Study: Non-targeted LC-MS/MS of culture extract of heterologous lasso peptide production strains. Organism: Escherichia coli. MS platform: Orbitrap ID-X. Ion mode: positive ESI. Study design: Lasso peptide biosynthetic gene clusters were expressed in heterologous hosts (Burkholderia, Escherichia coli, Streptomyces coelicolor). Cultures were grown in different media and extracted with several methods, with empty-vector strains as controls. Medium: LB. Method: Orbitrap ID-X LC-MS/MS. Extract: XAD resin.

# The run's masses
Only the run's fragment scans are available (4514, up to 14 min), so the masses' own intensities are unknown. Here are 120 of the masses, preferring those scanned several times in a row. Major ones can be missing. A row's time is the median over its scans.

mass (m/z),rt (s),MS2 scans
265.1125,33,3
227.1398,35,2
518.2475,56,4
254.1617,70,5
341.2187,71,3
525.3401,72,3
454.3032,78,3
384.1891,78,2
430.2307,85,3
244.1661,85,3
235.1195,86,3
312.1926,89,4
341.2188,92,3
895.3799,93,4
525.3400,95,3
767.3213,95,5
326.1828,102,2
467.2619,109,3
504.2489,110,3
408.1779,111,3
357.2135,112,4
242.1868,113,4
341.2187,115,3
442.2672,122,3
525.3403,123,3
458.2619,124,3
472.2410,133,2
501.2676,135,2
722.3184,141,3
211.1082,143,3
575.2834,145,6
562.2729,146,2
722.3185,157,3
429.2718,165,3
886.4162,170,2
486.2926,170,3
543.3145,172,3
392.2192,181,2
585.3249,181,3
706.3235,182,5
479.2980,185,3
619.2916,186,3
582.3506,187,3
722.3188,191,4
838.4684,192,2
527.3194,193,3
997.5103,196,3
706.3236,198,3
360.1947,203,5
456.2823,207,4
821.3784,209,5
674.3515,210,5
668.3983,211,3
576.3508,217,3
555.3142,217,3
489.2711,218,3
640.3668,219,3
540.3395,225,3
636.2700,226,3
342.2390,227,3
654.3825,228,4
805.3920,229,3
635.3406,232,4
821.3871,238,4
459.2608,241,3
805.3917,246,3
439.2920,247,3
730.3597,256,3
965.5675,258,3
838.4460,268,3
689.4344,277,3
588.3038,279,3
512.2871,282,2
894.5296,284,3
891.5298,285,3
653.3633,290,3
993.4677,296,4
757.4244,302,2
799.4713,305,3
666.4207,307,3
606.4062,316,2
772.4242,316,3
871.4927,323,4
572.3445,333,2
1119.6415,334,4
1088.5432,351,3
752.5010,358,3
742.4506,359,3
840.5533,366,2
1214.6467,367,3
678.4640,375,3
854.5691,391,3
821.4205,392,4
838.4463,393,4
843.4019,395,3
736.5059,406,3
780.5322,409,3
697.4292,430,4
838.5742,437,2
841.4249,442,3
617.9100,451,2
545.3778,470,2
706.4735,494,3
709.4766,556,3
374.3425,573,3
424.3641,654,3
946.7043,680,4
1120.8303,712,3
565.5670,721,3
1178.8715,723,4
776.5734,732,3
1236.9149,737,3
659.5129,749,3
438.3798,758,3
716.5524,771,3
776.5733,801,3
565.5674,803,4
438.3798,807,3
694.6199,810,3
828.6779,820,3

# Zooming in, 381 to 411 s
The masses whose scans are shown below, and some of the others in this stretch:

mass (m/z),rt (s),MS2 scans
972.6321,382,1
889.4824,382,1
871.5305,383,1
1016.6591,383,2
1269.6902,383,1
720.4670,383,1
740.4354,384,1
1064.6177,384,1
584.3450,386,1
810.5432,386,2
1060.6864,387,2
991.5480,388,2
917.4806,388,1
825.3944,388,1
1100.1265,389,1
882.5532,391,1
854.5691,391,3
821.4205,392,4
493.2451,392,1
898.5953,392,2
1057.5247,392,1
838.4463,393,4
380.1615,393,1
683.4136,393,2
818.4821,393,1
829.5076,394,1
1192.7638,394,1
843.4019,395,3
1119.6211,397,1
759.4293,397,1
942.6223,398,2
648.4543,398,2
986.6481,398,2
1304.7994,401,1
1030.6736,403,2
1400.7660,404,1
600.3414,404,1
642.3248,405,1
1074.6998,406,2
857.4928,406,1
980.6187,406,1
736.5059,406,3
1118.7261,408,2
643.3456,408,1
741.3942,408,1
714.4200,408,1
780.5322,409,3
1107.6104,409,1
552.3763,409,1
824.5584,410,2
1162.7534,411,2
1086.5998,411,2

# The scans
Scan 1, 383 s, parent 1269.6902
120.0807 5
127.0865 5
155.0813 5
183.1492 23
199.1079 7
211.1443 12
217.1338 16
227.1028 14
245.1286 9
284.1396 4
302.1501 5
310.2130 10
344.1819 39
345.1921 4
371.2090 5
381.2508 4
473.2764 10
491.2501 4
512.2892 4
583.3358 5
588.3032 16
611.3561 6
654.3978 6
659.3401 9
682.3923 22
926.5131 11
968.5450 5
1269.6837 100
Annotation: By mass alone: 127.0865 C6H11N2O+, 120.0807 C8H10N+. Formula: undetermined. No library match.

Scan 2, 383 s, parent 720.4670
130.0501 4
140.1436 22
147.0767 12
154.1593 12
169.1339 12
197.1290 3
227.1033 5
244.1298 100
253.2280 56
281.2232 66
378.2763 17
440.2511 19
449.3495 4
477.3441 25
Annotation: By mass alone: 169.1339 C9H17N2O+, 154.1593 C10H20N+, 147.0767 C5H11N2O3+, 140.1436 C9H18N+. Formula: undetermined. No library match.

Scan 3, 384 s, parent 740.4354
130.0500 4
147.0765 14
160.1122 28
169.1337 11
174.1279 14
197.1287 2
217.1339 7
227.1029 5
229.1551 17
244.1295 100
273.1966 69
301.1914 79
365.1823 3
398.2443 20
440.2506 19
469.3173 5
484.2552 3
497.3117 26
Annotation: By mass alone: 174.1279 C12H16N+, 169.1337 C9H17N2O+, 160.1122 C11H14N+, 147.0765 C5H11N2O3+. Formula: undetermined. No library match.

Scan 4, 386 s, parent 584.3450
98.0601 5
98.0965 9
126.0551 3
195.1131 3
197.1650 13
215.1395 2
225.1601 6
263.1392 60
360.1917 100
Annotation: Ion C31H46N5O6+, likely [M+H]+ of C31H45N5O6; structure open. Class: Polypeptides.
Peaks: 360.1917 C19H26N3O4+; 263.1392 C14H19N2O3+; 225.1601 C12H21N2O2+; 197.1650 C11H21N2O+; 98.0965 C6H12N+; 98.0601 C5H8NO+

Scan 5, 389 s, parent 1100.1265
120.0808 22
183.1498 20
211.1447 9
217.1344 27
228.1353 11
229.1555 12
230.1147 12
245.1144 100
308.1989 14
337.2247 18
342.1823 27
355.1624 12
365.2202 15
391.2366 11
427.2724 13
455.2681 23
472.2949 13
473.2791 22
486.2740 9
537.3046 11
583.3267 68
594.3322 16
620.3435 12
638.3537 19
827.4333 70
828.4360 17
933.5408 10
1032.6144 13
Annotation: By mass alone: 120.0808 C8H10N+. Often a marker: 120.0808 (phenylalanine immonium); isomers are possible. Formula: undetermined. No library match.

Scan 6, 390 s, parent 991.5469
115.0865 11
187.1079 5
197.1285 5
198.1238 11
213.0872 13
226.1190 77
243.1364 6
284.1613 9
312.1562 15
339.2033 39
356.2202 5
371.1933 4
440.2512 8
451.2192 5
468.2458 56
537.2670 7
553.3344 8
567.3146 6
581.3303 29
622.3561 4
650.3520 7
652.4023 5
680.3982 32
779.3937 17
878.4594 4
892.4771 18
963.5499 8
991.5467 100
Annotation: Losses from the precursor: CO to 963.5499. By mass alone: 115.0865 C5H11N2O+. Formula: undetermined. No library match.

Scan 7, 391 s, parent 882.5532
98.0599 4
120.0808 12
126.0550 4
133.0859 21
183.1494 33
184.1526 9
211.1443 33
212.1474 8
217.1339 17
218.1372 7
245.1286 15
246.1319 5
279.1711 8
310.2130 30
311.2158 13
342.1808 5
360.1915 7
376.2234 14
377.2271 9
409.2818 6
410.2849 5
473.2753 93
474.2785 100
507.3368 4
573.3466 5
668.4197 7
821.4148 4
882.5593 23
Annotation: By mass alone: 133.0859 C6H13O3+, 120.0808 C8H10N+. Often a marker: 133.0859 (polyethylene glycol unit); isomers are possible. Formula: undetermined. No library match.

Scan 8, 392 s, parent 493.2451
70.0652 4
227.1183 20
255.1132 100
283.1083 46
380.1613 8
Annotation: The ion is C27H33N4O5+. Another ion of the same compound would help confirm this.
Peaks: 380.1613 C21H22N3O4+; 283.1083 C16H15N2O3+; 255.1132 C15H15N2O2+; 227.1183 C14H15N2O+; 70.0652 C4H8N+

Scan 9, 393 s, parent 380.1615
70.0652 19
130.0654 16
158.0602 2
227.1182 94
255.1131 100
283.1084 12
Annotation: The ion is C21H22N3O4+.
Peaks: 283.1084 C16H15N2O3+ (loss of C5H7NO); 255.1131 C15H15N2O2+; 227.1182 C14H15N2O+; 130.0654 C9H8N+; 70.0652 C4H8N+

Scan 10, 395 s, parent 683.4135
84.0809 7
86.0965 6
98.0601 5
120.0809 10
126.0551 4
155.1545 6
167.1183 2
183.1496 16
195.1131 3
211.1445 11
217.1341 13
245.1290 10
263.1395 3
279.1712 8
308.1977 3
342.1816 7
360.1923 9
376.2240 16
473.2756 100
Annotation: Ion C36H55N6O7+, likely [M+H]+ of C36H54N6O7; structure open.
Peaks: 473.2756 C25H37N4O5+; 376.2240 C20H30N3O4+; 360.1923 C19H26N3O4+; 342.1816 C19H24N3O3+; 279.1712 C15H23N2O3+; 245.1290 C14H17N2O2+; 217.1341 C13H17N2O+; 211.1445 C11H19N2O2+; 183.1496 C10H19N2O+; 155.1545 C9H19N2+; 120.0809 C8H10N+; 98.0601 C5H8NO+; 86.0965 C5H12N+; 84.0809 C5H10N+

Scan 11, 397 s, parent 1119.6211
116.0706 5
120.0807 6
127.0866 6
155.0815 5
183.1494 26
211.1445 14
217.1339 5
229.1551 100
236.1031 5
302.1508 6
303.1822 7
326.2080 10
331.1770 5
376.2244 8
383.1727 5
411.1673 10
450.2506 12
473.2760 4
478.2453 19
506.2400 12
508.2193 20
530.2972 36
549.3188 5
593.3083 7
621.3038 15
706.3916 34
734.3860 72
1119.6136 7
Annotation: By mass alone: 155.0815 C7H11N2O2+, 127.0866 C6H11N2O+, 120.0807 C8H10N+, 116.0706 C5H10NO2+. Formula: undetermined. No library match.

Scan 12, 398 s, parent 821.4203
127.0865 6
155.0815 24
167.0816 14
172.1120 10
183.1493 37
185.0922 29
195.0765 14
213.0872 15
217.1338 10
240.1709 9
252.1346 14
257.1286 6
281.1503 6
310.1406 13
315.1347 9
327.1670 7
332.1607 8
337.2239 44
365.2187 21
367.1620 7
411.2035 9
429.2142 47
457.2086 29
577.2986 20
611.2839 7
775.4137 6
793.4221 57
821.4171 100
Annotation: Ion C41H57N8O10+, likely [M+H]+ of C41H56N8O10; structure open.
Peaks: 821.4171 precursor; 793.4221 C40H57N8O9+ (loss of CO); 775.4137 C40H55N8O8+ (loss of CH2O2); 257.1286 C15H17N2O2+; 252.1346 C12H18N3O3+; 240.1709 C12H22N3O2+; 217.1338 C13H17N2O+; 213.0872 C9H13N2O4+; 195.0765 C9H11N2O3+; 185.0922 C8H13N2O3+; 183.1493 C10H19N2O+; 172.1120 C12H14N+; 167.0816 C8H11N2O2+; 155.0815 C7H11N2O2+; 127.0865 C6H11N2O+

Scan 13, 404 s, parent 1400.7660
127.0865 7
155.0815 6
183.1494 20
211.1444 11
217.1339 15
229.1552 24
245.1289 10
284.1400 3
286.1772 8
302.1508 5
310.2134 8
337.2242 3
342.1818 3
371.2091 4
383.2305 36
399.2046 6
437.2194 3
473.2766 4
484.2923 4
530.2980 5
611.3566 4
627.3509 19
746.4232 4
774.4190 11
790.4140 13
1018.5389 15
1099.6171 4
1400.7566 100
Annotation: By mass alone: 155.0815 C7H11N2O2+, 127.0865 C6H11N2O+. Formula: undetermined. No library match.

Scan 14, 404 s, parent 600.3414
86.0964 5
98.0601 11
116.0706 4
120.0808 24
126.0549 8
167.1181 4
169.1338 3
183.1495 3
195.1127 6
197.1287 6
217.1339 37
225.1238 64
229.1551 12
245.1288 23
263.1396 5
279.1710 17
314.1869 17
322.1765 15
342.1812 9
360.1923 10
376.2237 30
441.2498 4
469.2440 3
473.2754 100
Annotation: Ion C31H46N5O7+, likely [M+H]+ of C31H45N5O7; structure open. Class: Polypeptides.
Peaks: 473.2754 C25H37N4O5+; 441.2498 C24H33N4O4+; 376.2237 C20H30N3O4+; 360.1923 C19H26N3O4+; 342.1812 C19H24N3O3+; 322.1765 C16H24N3O4+; 314.1869 C18H24N3O2+; 279.1710 C15H23N2O3+; 263.1396 C14H19N2O3+; 245.1288 C14H17N2O2+; 229.1551 C11H21N2O3+; 225.1238 C11H17N2O3+; 217.1339 C13H17N2O+; 197.1287 C10H17N2O2+; 195.1127 C10H15N2O2+; 167.1181 C9H15N2O+; 126.0549 C6H8NO2+; 120.0808 C8H10N+; 98.0601 C5H8NO+; 86.0964 C5H12N+

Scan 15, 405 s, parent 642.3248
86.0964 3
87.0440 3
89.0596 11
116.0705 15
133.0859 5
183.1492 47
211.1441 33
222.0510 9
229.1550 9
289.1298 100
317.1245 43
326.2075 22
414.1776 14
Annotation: By mass alone: 133.0859 C6H13O3+, 116.0705 C5H10NO2+, 89.0596 C4H9O2+. Formula: undetermined. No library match.

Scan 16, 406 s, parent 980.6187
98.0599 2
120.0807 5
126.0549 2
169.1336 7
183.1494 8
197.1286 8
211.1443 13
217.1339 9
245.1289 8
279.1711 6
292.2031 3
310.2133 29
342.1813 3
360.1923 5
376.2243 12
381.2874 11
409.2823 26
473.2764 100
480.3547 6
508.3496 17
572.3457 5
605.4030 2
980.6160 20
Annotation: By mass alone: 169.1336 C9H17N2O+, 120.0807 C8H10N+. Formula: undetermined. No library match.

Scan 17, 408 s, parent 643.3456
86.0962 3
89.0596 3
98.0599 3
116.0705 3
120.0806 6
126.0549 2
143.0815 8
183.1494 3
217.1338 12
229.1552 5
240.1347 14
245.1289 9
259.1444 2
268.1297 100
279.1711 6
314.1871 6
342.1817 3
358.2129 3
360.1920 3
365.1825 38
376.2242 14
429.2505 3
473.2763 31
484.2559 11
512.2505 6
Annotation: Ion C32H47N6O8+, likely [M+H]+ of C32H46N6O8; structure open. Class: Polypeptides.
Peaks: 512.2505 C26H34N5O6+; 484.2559 C25H34N5O5+; 473.2763 C25H37N4O5+; 376.2242 C20H30N3O4+; 365.1825 C17H25N4O5+; 314.1871 C18H24N3O2+; 279.1711 C15H23N2O3+; 268.1297 C12H18N3O4+; 245.1289 C14H17N2O2+; 240.1347 C11H18N3O3+; 229.1552 C11H21N2O3+; 217.1338 C13H17N2O+; 143.0815 C6H11N2O2+; 120.0806 C8H10N+

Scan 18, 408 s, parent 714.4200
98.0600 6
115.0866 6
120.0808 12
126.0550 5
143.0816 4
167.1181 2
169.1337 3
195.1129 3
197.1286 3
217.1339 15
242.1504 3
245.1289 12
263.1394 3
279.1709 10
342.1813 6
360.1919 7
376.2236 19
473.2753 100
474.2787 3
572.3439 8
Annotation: Ion C36H56N7O8+, likely [M+H]+ of C36H55N7O8; structure open.
Peaks: 572.3439 C30H46N5O6+; 473.2753 C25H37N4O5+; 342.1813 C19H24N3O3+; 279.1709 C15H23N2O3+; 245.1289 C14H17N2O2+; 217.1339 C13H17N2O+; 143.0816 C6H11N2O2+; 126.0550 C6H8NO2+; 120.0808 C8H10N+; 115.0866 C5H11N2O+; 98.0600 C5H8NO+

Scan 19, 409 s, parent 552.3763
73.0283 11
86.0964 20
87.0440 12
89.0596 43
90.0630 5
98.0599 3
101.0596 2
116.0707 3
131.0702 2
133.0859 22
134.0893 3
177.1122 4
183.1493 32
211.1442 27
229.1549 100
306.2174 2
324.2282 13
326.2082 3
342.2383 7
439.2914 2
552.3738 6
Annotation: Ion C28H50N5O6+, likely [M+H]+ of C28H49N5O6; structure open.
Peaks: 552.3738 precursor; 342.2383 C17H32N3O4+; 324.2282 C17H30N3O3+; 229.1549 C11H21N2O3+; 211.1442 C11H19N2O2+; 183.1493 C10H19N2O+; 87.0440 C4H7O2+; 86.0964 C5H12N+; 73.0283 C3H5O2+
Ranked candidates for C28H49N5O6 [M+H]+: CC(C)CC(N)C(=O)N1CCCC1C(=O)NC(CC(C)C)C(=O)N1CCCC1C(=O)NC(CC(C)C)C(=O)O (0.33); CCC(C)C(N)C(=O)N1CCCC1C(=O)NC(C(=O)N1CCCC1C(=O)NC(C(=O)O)C(C)CC)C(C)CC (in silico) (0.10); not listed (0.57)

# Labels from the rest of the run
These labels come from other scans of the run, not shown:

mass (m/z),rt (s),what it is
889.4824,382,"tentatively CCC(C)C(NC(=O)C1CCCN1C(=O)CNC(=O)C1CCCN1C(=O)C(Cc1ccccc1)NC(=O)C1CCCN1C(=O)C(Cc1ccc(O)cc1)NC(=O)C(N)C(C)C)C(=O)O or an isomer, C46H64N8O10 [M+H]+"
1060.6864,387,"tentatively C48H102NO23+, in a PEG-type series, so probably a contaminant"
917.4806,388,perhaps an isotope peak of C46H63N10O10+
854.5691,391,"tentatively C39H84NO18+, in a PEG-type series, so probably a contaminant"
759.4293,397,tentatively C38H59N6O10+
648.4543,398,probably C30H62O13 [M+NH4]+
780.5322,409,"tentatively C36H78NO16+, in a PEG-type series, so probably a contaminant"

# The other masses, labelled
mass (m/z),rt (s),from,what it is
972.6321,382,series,"likely a PEG-type polymer or detergent, one of a series 44.026 Da apart in neutral mass"
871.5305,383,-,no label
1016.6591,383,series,"likely a PEG-type polymer or detergent, one of a series 44.026 Da apart in neutral mass"
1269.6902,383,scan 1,no label
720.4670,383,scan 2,no label
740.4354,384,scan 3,no label
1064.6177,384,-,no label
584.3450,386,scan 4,probably C31H45N5O6 [M+H]+
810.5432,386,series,"likely a PEG-type polymer or detergent, one of a series 44.026 Da apart in neutral mass"
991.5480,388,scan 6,no label
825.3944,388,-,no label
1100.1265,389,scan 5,no label
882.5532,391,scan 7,no label
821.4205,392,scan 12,probably C41H56N8O10 [M+H]+
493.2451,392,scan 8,probably C27H33N4O5+
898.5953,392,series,"likely a PEG-type polymer or detergent, one of a series 44.026 Da apart in neutral mass"
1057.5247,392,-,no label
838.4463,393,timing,probably [M+NH4]+ of the molecule that gives 821.4205 (C41H56N8O10)
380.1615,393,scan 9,C21H22N3O4+
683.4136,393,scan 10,probably C36H54N6O7 [M+H]+
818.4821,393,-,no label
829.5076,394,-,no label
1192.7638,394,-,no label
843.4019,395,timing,probably [M+Na]+ of the molecule that gives 821.4205 (C41H56N8O10)
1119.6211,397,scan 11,no label
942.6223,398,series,"likely a PEG-type polymer or detergent, one of a series 44.026 Da apart in neutral mass"
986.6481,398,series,"likely a PEG-type polymer or detergent, one of a series 44.026 Da apart in neutral mass"
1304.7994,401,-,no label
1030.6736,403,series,"likely a PEG-type polymer or detergent, one of a series 44.026 Da apart in neutral mass"
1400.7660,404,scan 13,no label
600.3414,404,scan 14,probably C31H45N5O7 [M+H]+
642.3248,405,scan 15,no label
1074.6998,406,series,"likely a PEG-type polymer or detergent, one of a series 44.026 Da apart in neutral mass"
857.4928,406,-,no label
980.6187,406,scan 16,no label
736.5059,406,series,"likely a PEG-type polymer or detergent, one of a series 44.026 Da apart in neutral mass"
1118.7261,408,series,"likely a PEG-type polymer or detergent, one of a series 44.026 Da apart in neutral mass"
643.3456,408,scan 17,probably C32H46N6O8 [M+H]+
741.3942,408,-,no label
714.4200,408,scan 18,probably C36H55N7O8 [M+H]+
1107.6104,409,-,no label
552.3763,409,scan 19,probably C28H49N5O6 [M+H]+
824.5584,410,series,"likely a PEG-type polymer or detergent, one of a series 44.026 Da apart in neutral mass"
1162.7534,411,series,"likely a PEG-type polymer or detergent, one of a series 44.026 Da apart in neutral mass"
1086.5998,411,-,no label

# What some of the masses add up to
- At 392 s, 3 masses probably come from one molecule, C41H56N8O10: 821.4205 [M+H]+, 843.4019 [M+Na]+ and 838.4463 [M+NH4]+.